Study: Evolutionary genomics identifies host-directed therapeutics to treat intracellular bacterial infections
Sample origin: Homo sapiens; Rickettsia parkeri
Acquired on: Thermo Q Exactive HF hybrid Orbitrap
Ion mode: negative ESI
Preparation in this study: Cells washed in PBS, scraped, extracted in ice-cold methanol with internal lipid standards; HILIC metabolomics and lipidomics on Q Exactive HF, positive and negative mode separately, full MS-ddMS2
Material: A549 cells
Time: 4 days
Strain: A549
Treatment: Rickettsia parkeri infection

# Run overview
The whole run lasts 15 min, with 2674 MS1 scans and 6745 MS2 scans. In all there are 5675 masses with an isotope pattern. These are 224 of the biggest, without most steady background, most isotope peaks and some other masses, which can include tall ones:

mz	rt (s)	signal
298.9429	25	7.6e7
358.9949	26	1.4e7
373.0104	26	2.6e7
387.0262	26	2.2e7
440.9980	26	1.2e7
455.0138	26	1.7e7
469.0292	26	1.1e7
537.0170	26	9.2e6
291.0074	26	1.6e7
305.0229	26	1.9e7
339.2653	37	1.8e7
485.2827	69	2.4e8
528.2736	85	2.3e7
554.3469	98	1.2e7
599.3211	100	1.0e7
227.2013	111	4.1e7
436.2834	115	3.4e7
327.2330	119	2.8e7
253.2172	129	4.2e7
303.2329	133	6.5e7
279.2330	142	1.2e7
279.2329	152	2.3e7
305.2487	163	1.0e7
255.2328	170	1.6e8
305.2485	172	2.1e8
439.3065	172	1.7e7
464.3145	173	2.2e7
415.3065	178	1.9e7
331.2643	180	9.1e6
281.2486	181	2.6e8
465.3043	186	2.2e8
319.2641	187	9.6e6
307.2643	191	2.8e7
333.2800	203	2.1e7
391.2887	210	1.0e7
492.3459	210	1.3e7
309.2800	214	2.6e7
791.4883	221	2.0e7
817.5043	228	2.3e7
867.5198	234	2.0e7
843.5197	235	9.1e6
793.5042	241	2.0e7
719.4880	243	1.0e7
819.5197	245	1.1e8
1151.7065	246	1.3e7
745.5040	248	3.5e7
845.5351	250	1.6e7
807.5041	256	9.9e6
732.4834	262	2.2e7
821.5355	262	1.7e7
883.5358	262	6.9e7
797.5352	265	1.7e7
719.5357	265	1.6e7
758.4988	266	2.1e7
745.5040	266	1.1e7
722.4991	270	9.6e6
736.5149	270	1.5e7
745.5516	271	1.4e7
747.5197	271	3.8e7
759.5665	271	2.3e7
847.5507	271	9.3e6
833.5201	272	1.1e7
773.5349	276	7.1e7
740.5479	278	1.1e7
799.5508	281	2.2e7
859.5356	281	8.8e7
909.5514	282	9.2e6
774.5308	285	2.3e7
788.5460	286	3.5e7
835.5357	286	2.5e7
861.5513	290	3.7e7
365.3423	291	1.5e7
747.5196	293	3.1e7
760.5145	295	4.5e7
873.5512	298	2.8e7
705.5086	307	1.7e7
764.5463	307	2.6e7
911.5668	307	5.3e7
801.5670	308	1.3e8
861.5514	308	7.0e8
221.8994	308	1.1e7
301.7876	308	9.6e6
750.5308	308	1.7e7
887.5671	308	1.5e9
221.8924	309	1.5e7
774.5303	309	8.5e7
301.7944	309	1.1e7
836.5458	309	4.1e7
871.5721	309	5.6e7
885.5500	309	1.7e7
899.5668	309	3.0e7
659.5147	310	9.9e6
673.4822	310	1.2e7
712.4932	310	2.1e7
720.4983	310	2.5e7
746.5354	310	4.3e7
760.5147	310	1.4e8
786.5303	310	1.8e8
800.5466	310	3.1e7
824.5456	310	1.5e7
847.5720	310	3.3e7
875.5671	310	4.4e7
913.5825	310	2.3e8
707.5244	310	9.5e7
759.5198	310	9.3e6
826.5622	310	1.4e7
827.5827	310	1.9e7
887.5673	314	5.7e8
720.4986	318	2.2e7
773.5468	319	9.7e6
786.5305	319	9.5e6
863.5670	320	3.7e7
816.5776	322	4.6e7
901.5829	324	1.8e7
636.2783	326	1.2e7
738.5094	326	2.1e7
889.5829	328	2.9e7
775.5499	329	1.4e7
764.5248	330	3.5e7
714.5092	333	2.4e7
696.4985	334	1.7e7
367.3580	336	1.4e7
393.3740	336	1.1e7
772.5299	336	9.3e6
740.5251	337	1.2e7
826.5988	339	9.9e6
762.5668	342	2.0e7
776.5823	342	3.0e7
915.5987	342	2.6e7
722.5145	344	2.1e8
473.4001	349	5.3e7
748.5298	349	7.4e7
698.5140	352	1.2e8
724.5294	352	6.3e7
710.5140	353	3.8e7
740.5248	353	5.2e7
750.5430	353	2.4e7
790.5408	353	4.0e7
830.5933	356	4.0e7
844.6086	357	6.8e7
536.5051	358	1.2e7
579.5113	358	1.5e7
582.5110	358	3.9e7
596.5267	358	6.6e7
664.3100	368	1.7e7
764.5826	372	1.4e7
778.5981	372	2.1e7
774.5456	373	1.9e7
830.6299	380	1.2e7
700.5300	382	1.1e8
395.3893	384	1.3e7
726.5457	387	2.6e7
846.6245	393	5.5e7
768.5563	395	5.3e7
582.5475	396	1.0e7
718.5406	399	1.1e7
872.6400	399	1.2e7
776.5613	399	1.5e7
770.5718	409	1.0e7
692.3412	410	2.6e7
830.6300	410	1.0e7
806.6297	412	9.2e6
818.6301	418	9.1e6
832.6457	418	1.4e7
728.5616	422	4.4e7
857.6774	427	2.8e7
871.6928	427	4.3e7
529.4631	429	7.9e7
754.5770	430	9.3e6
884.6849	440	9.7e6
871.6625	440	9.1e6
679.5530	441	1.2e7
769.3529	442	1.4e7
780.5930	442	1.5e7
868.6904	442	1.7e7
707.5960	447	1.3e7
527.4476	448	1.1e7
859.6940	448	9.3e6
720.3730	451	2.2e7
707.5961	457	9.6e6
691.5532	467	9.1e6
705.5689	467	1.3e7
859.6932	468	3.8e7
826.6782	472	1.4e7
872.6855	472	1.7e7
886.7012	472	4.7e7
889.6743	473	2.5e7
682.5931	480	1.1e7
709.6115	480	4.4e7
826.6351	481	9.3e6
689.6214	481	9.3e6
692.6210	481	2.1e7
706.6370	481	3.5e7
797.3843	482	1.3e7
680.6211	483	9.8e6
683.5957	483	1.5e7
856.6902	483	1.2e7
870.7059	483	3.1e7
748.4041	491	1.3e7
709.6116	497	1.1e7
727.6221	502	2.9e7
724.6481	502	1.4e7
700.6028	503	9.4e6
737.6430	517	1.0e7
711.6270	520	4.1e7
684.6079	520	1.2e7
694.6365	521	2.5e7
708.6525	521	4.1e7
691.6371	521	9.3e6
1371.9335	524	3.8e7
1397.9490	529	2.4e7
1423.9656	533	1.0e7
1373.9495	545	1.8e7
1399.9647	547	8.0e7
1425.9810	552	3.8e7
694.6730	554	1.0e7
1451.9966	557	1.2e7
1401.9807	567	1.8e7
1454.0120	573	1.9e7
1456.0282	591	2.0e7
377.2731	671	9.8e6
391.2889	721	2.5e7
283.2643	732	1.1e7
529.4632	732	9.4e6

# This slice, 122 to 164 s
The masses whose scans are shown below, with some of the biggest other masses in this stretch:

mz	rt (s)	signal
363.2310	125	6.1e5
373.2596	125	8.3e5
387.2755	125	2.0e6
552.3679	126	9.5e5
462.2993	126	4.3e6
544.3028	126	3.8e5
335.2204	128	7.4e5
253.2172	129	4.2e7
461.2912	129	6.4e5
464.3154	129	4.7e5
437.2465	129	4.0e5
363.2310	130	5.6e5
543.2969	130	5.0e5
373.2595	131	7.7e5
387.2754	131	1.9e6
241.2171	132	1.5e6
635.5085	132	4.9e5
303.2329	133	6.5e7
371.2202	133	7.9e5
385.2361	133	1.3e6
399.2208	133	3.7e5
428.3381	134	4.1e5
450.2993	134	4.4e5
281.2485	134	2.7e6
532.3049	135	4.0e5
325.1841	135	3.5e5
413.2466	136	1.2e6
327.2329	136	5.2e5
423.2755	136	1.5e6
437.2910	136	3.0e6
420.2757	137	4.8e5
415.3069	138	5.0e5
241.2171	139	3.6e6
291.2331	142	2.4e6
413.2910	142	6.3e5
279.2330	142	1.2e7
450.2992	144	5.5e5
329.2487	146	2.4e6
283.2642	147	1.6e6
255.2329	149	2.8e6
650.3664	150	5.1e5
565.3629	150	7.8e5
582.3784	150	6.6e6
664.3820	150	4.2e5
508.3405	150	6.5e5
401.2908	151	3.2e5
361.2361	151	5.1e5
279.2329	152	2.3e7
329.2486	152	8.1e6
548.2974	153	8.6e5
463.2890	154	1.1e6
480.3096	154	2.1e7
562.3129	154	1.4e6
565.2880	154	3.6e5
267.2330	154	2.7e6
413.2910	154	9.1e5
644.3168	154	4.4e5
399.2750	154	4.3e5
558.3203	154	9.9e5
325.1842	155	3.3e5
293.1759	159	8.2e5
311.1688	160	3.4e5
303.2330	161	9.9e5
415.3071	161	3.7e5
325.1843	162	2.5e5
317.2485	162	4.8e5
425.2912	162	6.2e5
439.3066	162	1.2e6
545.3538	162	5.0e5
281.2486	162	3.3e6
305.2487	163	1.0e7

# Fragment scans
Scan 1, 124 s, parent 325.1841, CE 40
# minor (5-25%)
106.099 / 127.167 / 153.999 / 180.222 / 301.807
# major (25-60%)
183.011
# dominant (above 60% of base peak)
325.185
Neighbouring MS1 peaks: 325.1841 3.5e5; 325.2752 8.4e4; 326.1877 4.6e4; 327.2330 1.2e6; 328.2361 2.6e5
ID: Tentatively 4-dodecan-3-ylbenzenesulfonic acid, CCCCCCCCCC(CC)c1ccc(S(=O)(=O)O)cc1 or a related isomer (C18H30O3S, [M-H]-). A better scan would help confirm this.
Assigned peaks: 325.185 precursor | 183.011 C8H7O3S-
Structure candidates for C18H30O3S [M-H]-, most likely first: 4-dodecan-3-ylbenzenesulfonic acid, CCCCCCCCCC(CC)c1ccc(S(=O)(=O)O)cc1, p=0.22 | Dodecylbenzenesulfonic acid, CCCCCCCCCCCCc1ccc(S(=O)(=O)O)cc1, p=0.07 | 4-dodecan-4-ylbenzenesulfonic acid, CCCCCCCCC(CCC)c1ccc(S(=O)(=O)O)cc1, p=0.05 | 4-dodecan-6-ylbenzenesulfonic acid, CCCCCCC(CCCCC)c1ccc(S(=O)(=O)O)cc1, p=0.05 | 4-dodecan-5-ylbenzenesulfonic acid, CCCCCCCC(CCCC)c1ccc(S(=O)(=O)O)cc1, p=0.05 | something else, p=0.56

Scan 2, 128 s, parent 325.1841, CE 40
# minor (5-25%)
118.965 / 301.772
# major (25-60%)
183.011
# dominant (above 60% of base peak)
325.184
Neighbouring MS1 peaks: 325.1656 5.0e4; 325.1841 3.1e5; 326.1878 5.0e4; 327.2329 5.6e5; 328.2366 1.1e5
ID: Ion formula C18H29O3S-; adduct and structure open. A better scan would help confirm this.

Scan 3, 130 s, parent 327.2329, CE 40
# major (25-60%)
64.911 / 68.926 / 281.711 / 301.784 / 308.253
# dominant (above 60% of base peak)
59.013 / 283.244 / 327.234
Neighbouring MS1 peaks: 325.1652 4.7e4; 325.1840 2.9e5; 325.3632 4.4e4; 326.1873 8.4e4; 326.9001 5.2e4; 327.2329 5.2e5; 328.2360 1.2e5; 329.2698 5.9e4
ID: Ion formula C22H31O2-; adduct and structure open. A better scan would help confirm this.

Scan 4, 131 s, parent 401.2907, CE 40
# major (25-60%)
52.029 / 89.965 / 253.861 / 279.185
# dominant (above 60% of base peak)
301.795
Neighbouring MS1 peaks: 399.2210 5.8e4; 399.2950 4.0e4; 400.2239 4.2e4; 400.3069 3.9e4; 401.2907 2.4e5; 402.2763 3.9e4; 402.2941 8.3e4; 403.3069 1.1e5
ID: Tentative composition C22H41O6-. A better scan would help confirm this. Some main peaks are unassigned, so the spectrum may be mixed.

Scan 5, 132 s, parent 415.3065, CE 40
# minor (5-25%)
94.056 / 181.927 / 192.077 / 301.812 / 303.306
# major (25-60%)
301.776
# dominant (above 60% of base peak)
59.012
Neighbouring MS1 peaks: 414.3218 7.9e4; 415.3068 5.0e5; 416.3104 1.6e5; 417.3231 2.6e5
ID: Tentative composition C23H43O6-. A better scan would help confirm this.

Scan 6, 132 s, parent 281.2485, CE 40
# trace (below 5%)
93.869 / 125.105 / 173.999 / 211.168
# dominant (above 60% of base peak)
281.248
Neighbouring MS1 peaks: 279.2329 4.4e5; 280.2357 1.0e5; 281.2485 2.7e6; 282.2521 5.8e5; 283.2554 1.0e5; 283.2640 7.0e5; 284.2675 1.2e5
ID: Tentative composition C18H33O2-. A better scan would help confirm this.

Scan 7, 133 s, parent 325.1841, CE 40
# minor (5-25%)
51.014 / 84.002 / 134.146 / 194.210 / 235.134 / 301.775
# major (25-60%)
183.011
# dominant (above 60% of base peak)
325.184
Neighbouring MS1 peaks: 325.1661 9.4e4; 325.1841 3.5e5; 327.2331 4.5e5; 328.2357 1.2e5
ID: Tentatively 4-dodecan-3-ylbenzenesulfonic acid, CCCCCCCCCC(CC)c1ccc(S(=O)(=O)O)cc1 or a related isomer (C18H30O3S, [M-H]-). A better scan would help confirm this.
Assigned peaks: 325.184 precursor | 235.134 C14H19O3- | 183.011 C8H7O3S-
Structure candidates for C18H30O3S [M-H]-, most likely first: 4-dodecan-3-ylbenzenesulfonic acid, CCCCCCCCCC(CC)c1ccc(S(=O)(=O)O)cc1, p=0.22 | Dodecylbenzenesulfonic acid, CCCCCCCCCCCCc1ccc(S(=O)(=O)O)cc1, p=0.07 | 4-dodecan-4-ylbenzenesulfonic acid, CCCCCCCCC(CCC)c1ccc(S(=O)(=O)O)cc1, p=0.05 | 4-dodecan-6-ylbenzenesulfonic acid, CCCCCCC(CCCCC)c1ccc(S(=O)(=O)O)cc1, p=0.05 | 4-dodecan-5-ylbenzenesulfonic acid, CCCCCCCC(CCCC)c1ccc(S(=O)(=O)O)cc1, p=0.05 | something else, p=0.56

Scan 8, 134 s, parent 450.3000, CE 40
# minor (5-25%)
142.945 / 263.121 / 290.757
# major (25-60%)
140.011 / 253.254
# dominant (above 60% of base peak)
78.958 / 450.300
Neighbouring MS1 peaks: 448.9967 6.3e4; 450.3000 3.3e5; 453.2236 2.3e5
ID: Ion formula C22H45NO6P-; adduct and structure open. A better scan would help confirm this.

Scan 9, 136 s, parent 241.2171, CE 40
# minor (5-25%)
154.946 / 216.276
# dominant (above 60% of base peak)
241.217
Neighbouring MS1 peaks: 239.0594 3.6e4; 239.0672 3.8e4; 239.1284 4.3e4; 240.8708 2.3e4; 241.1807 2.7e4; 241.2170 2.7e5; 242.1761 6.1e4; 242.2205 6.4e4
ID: Tentative composition C15H29O2-. A better scan would help confirm this.

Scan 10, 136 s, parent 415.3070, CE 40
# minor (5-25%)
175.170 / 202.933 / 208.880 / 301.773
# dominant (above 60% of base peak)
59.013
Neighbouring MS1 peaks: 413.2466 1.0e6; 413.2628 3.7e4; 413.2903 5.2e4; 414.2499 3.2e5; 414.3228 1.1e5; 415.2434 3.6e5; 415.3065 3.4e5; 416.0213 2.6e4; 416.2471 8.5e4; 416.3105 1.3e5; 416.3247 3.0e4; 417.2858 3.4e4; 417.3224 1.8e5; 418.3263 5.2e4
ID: Tentative composition C23H43O6-. The spectrum may be mixed.

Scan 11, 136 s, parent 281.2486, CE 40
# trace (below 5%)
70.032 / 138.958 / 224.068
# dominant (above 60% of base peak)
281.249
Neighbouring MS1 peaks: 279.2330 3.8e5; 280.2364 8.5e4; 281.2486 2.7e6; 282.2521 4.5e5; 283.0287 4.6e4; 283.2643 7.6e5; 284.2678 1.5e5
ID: Tentative composition C18H33O2-. A better scan would help confirm this.

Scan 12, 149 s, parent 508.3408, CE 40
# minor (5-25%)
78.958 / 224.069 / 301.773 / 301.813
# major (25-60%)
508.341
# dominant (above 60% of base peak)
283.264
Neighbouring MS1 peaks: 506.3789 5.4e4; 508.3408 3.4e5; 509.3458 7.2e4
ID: Ion C25H51NO7P-, likely [M-H]- of C25H52NO7P; structure open.
Assigned peaks: 508.341 precursor | 283.264 C18H35O2- | 224.069 C7H15NO5P-
Structure candidates for C25H52NO7P [M-H]-, most likely first: CCCCCCCCCCCCCCCCCC(=O)OCC(O)COP(=O)(O)OCCN(C)C, p=0.47 | something else, p=0.53

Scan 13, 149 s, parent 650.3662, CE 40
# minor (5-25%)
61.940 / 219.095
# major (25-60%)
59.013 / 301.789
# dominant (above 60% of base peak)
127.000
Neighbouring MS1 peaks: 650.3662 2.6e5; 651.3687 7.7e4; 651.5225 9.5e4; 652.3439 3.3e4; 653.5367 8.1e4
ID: Ion formula C29H58NNaO11P-; adduct and structure open. This ion alone may not settle the call.
Assigned peaks: 127.000 C3H4NaO4-

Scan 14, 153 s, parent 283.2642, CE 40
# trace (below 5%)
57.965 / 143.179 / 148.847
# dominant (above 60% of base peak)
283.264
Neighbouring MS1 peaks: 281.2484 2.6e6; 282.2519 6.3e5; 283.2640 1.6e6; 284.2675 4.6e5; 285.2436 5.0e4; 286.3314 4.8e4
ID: Ion formula C18H35O2-; adduct and structure open. A better scan would help confirm this.

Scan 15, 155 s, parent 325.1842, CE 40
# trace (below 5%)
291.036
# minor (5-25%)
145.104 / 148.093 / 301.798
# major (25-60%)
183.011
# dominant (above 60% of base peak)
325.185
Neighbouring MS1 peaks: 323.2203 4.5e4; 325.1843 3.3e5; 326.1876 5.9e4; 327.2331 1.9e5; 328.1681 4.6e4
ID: Tentatively 4-dodecan-3-ylbenzenesulfonic acid, CCCCCCCCCC(CC)c1ccc(S(=O)(=O)O)cc1 or a related isomer (C18H30O3S, [M-H]-). A better scan would help confirm this.
Assigned peaks: 325.185 precursor | 183.011 C8H7O3S-
Structure candidates for C18H30O3S [M-H]-, most likely first: 4-dodecan-3-ylbenzenesulfonic acid, CCCCCCCCCC(CC)c1ccc(S(=O)(=O)O)cc1, p=0.22 | Dodecylbenzenesulfonic acid, CCCCCCCCCCCCc1ccc(S(=O)(=O)O)cc1, p=0.07 | 4-dodecan-4-ylbenzenesulfonic acid, CCCCCCCCC(CCC)c1ccc(S(=O)(=O)O)cc1, p=0.05 | 4-dodecan-6-ylbenzenesulfonic acid, CCCCCCC(CCCCC)c1ccc(S(=O)(=O)O)cc1, p=0.05 | 4-dodecan-5-ylbenzenesulfonic acid, CCCCCCCC(CCCC)c1ccc(S(=O)(=O)O)cc1, p=0.05 | something else, p=0.56

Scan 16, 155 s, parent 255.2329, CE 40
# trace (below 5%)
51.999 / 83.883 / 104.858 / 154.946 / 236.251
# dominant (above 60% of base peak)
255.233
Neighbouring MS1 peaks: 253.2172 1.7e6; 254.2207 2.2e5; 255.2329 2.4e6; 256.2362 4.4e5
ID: Tentative composition C16H31O2-. A better scan would help confirm this.

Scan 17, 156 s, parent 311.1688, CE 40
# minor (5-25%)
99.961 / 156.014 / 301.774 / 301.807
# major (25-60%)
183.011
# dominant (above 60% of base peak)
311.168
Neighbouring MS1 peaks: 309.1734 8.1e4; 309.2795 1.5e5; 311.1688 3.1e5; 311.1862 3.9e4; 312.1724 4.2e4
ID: Ion formula C17H27O3S-; adduct and structure open. A better scan would help confirm this.

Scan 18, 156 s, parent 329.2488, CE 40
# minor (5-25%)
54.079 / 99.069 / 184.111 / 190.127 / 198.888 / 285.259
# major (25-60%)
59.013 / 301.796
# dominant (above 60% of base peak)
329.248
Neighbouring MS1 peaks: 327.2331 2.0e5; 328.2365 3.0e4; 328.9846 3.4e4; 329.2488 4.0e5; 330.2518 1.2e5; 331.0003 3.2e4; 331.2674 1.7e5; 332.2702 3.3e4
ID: Tentative composition C22H33O2-. A better scan would help confirm this.

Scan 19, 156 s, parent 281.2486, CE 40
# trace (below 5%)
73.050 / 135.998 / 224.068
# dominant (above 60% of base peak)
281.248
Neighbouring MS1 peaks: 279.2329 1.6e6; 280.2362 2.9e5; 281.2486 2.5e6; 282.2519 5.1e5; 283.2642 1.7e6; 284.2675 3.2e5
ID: Tentative composition C18H33O2-. A better scan would help confirm this.

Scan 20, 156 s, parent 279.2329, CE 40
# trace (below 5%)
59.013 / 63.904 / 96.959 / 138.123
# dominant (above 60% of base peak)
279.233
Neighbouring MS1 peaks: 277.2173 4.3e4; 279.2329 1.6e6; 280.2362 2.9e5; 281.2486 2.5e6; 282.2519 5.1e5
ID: Tentative composition C18H31O2-. A better scan would help confirm this.

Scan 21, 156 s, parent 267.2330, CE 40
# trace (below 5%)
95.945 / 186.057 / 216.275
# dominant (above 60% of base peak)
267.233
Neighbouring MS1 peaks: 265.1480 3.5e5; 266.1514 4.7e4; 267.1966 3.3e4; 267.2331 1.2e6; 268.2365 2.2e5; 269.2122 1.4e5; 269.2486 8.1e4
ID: Tentative composition C17H31O2-. A better scan would help confirm this.

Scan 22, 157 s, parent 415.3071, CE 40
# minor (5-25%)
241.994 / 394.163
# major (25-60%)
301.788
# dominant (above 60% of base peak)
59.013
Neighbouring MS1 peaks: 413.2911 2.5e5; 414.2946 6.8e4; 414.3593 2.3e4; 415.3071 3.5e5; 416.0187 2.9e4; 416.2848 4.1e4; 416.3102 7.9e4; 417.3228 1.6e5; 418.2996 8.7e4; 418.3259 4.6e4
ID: Tentative composition C23H43O6-.

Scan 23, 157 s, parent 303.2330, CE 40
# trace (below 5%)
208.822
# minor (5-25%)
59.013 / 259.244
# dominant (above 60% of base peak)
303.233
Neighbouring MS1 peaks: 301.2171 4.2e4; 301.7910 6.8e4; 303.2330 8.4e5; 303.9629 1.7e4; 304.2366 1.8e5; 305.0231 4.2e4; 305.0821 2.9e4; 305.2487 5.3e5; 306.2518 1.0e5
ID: Ion formula C20H31O2-; adduct and structure open. A better scan would help confirm this.

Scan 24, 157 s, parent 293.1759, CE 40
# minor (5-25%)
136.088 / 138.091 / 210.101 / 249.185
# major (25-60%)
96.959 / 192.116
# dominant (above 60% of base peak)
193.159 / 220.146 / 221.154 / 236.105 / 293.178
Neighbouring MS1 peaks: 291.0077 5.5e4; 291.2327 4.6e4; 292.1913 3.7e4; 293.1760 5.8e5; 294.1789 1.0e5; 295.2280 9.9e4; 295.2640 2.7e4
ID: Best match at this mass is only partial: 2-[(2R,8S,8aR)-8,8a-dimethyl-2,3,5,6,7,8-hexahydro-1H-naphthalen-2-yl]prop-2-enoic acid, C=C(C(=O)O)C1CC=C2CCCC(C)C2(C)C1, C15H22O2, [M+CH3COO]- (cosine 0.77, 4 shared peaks). Ranked ion formulas (unconfirmed): C17H25O4- 0.70. Under C17H25O4-: fragment formulas: 221.154 C14H21O2-, 193.159 C13H21O-. Neutral losses: CO2 to 249.185.

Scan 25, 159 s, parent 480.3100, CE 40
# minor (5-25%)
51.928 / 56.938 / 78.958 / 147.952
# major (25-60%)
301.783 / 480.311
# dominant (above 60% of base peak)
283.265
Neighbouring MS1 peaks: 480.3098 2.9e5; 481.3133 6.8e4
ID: Probably LPE 18:0, C23H48NO7P, as [M-H]-.
Assigned peaks: 480.311 precursor | 283.265 C18H35O2- | 78.958 O3P-

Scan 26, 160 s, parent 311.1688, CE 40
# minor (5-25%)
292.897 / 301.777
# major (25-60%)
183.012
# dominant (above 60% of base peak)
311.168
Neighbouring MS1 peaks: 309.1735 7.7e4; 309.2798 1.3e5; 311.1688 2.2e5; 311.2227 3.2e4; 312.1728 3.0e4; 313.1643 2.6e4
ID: Tentative composition C17H27O3S-.
Assigned peaks: 311.168 precursor | 183.012 C8H7O3S-

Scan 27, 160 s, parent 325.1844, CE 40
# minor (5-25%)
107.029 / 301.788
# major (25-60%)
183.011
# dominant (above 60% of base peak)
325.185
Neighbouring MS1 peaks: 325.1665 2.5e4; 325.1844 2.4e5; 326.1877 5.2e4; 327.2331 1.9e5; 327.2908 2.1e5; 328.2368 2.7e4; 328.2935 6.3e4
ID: Ion C18H29O3S-, likely [M-H]- of C18H30O3S; structure open. A better scan would help confirm this.
Assigned peaks: 325.185 precursor | 183.011 C8H7O3S-
Structure candidates for C18H30O3S [M-H]-, most likely first: 4-dodecan-3-ylbenzenesulfonic acid, CCCCCCCCCC(CC)c1ccc(S(=O)(=O)O)cc1, p=0.09 | 4-dodecan-2-ylbenzenesulfonic acid, CCCCCCCCCCC(C)c1ccc(S(=O)(=O)O)cc1, p=0.07 | 4-dodecan-5-ylbenzenesulfonic acid, CCCCCCCC(CCCC)c1ccc(S(=O)(=O)O)cc1, p=0.04 | 4-dodecan-4-ylbenzenesulfonic acid, CCCCCCCCC(CCC)c1ccc(S(=O)(=O)O)cc1, p=0.03 | 4-dodecan-6-ylbenzenesulfonic acid, CCCCCCC(CCCCC)c1ccc(S(=O)(=O)O)cc1, p=0.03 | something else, p=0.74

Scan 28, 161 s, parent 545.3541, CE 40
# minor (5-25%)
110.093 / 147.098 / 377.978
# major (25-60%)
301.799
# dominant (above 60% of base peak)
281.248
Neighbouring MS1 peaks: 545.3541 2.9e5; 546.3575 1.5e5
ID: Ranked ion formulas (unconfirmed): C29H55O5P2- 0.12.

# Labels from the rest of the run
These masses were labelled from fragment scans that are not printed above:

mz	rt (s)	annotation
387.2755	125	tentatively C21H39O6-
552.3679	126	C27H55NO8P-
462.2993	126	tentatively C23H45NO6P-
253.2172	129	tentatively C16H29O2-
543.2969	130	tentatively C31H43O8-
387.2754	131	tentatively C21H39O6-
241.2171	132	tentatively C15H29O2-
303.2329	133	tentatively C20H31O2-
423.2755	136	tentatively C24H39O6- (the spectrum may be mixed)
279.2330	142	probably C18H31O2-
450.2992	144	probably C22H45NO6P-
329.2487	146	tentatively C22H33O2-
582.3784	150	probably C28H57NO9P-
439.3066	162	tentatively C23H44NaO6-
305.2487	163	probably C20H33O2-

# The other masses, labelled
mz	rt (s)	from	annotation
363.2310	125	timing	probably [M+Cl]- of the molecule that gives 387.2755 (tentatively C19H36O4)
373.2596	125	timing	probably [M+HCOO]- of the molecule that gives 387.2755 (tentatively C19H36O4)
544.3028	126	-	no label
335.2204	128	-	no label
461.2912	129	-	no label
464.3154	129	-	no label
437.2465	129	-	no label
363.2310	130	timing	probably [M+Cl]- of the molecule that gives 387.2754 (tentatively C19H36O4)
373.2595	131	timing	probably [M+HCOO]- of the molecule that gives 387.2754 (tentatively C19H36O4)
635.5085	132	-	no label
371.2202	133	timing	probably [M-H+HCOONa]- of the molecule that gives 303.2329 (tentatively C20H32O2)
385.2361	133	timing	probably [M-H+CH3COONa]- of the molecule that gives 303.2329 (tentatively C20H32O2)
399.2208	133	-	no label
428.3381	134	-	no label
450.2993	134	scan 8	probably C22H45NO6P-
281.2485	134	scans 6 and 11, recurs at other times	tentatively C18H33O2- (perhaps background, or a peak's tail)
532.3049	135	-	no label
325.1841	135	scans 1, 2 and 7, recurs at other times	tentatively 4-dodecan-3-ylbenzenesulfonic acid or an isomer, C18H30O3S [M-H]-, usually a lab contaminant (perhaps background, or a peak's tail)
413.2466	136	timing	probably [M+Cl]- of the molecule that gives 423.2755 (tentatively C23H38O4)
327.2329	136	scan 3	probably C22H31O2-
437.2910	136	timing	probably [M+CH3COO]- of the molecule that gives 423.2755 (tentatively C23H38O4)
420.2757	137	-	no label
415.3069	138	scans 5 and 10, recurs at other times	tentatively C23H43O6- (perhaps background, or a peak's tail)
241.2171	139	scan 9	tentatively C15H29O2-
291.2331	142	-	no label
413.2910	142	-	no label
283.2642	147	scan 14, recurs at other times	probably C18H35O2- (perhaps background, or a peak's tail)
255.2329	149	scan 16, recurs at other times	tentatively C16H31O2- (perhaps background, or a peak's tail)
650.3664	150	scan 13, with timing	probably [M-H+HCOONa]- of the molecule that gives 582.3784 (C28H58NO9P)
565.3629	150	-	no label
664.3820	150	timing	probably [M-H+CH3COONa]- of the molecule that gives 582.3784 (C28H58NO9P)
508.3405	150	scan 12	probably C25H52NO7P [M-H]-
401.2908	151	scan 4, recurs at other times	tentatively C22H41O6- (the spectrum may be mixed) (perhaps background, or a peak's tail)
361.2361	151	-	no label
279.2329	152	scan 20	tentatively C18H31O2-
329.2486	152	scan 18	tentatively C22H33O2-
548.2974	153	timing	probably [M-H+HCOONa]- of the molecule that gives 480.3096 (likely LPE 18:0)
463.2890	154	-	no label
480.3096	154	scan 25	likely LPE 18:0, C23H48NO7P [M-H]-
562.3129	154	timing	probably [M-H+CH3COONa]- of the molecule that gives 480.3096 (likely LPE 18:0)
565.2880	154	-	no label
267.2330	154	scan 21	tentatively C17H31O2-
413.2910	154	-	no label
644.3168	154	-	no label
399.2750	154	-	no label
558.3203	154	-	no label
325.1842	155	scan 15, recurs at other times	tentatively 4-dodecan-3-ylbenzenesulfonic acid or an isomer, C18H30O3S [M-H]-, usually a lab contaminant (perhaps background, or a peak's tail)
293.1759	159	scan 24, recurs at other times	no label (perhaps background, or a peak's tail)
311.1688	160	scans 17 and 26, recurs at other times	probably C17H27O3S- (perhaps background, or a peak's tail)
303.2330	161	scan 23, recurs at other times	probably C20H31O2- (perhaps background, or a peak's tail)
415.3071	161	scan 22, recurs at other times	tentatively C23H43O6- (perhaps background, or a peak's tail)
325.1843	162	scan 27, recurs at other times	probably C18H30O3S [M-H]- (perhaps background, or a peak's tail)
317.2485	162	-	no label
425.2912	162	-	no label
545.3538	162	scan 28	no label
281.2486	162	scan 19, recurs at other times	tentatively C18H33O2- (perhaps background, or a peak's tail)

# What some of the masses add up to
- At 125 s, 3 masses probably come from one molecule, C19H36O4: 387.2755 [M+CH3COO]-, 373.2596 [M+HCOO]- and 363.2310 [M+Cl]-.
- At 131 s, 3 masses probably come from one molecule, C19H36O4: 387.2754 [M+CH3COO]-, 373.2595 [M+HCOO]- and 363.2310 [M+Cl]-.
- At 133 s, 3 masses probably come from one molecule, C20H32O2: 303.2329 [M-H]-, 371.2202 [M-H+HCOONa]- and 385.2361 [M-H+CH3COONa]-.
- At 136 s, 3 masses probably come from one molecule, C23H38O4: 423.2755 [M+HCOO]-, 437.2910 [M+CH3COO]- and 413.2466 [M+Cl]-.
- At 150 s, 3 masses probably come from one molecule, C28H58NO9P: 582.3784 [M-H]-, 650.3664 [M-H+HCOONa]- and 664.3820 [M-H+CH3COONa]-.
- At 154 s, 3 masses probably come from one molecule, likely LPE 18:0 (C23H48NO7P): 480.3096 [M-H]-, 548.2974 [M-H+HCOONa]- and 562.3129 [M-H+CH3COONa]-.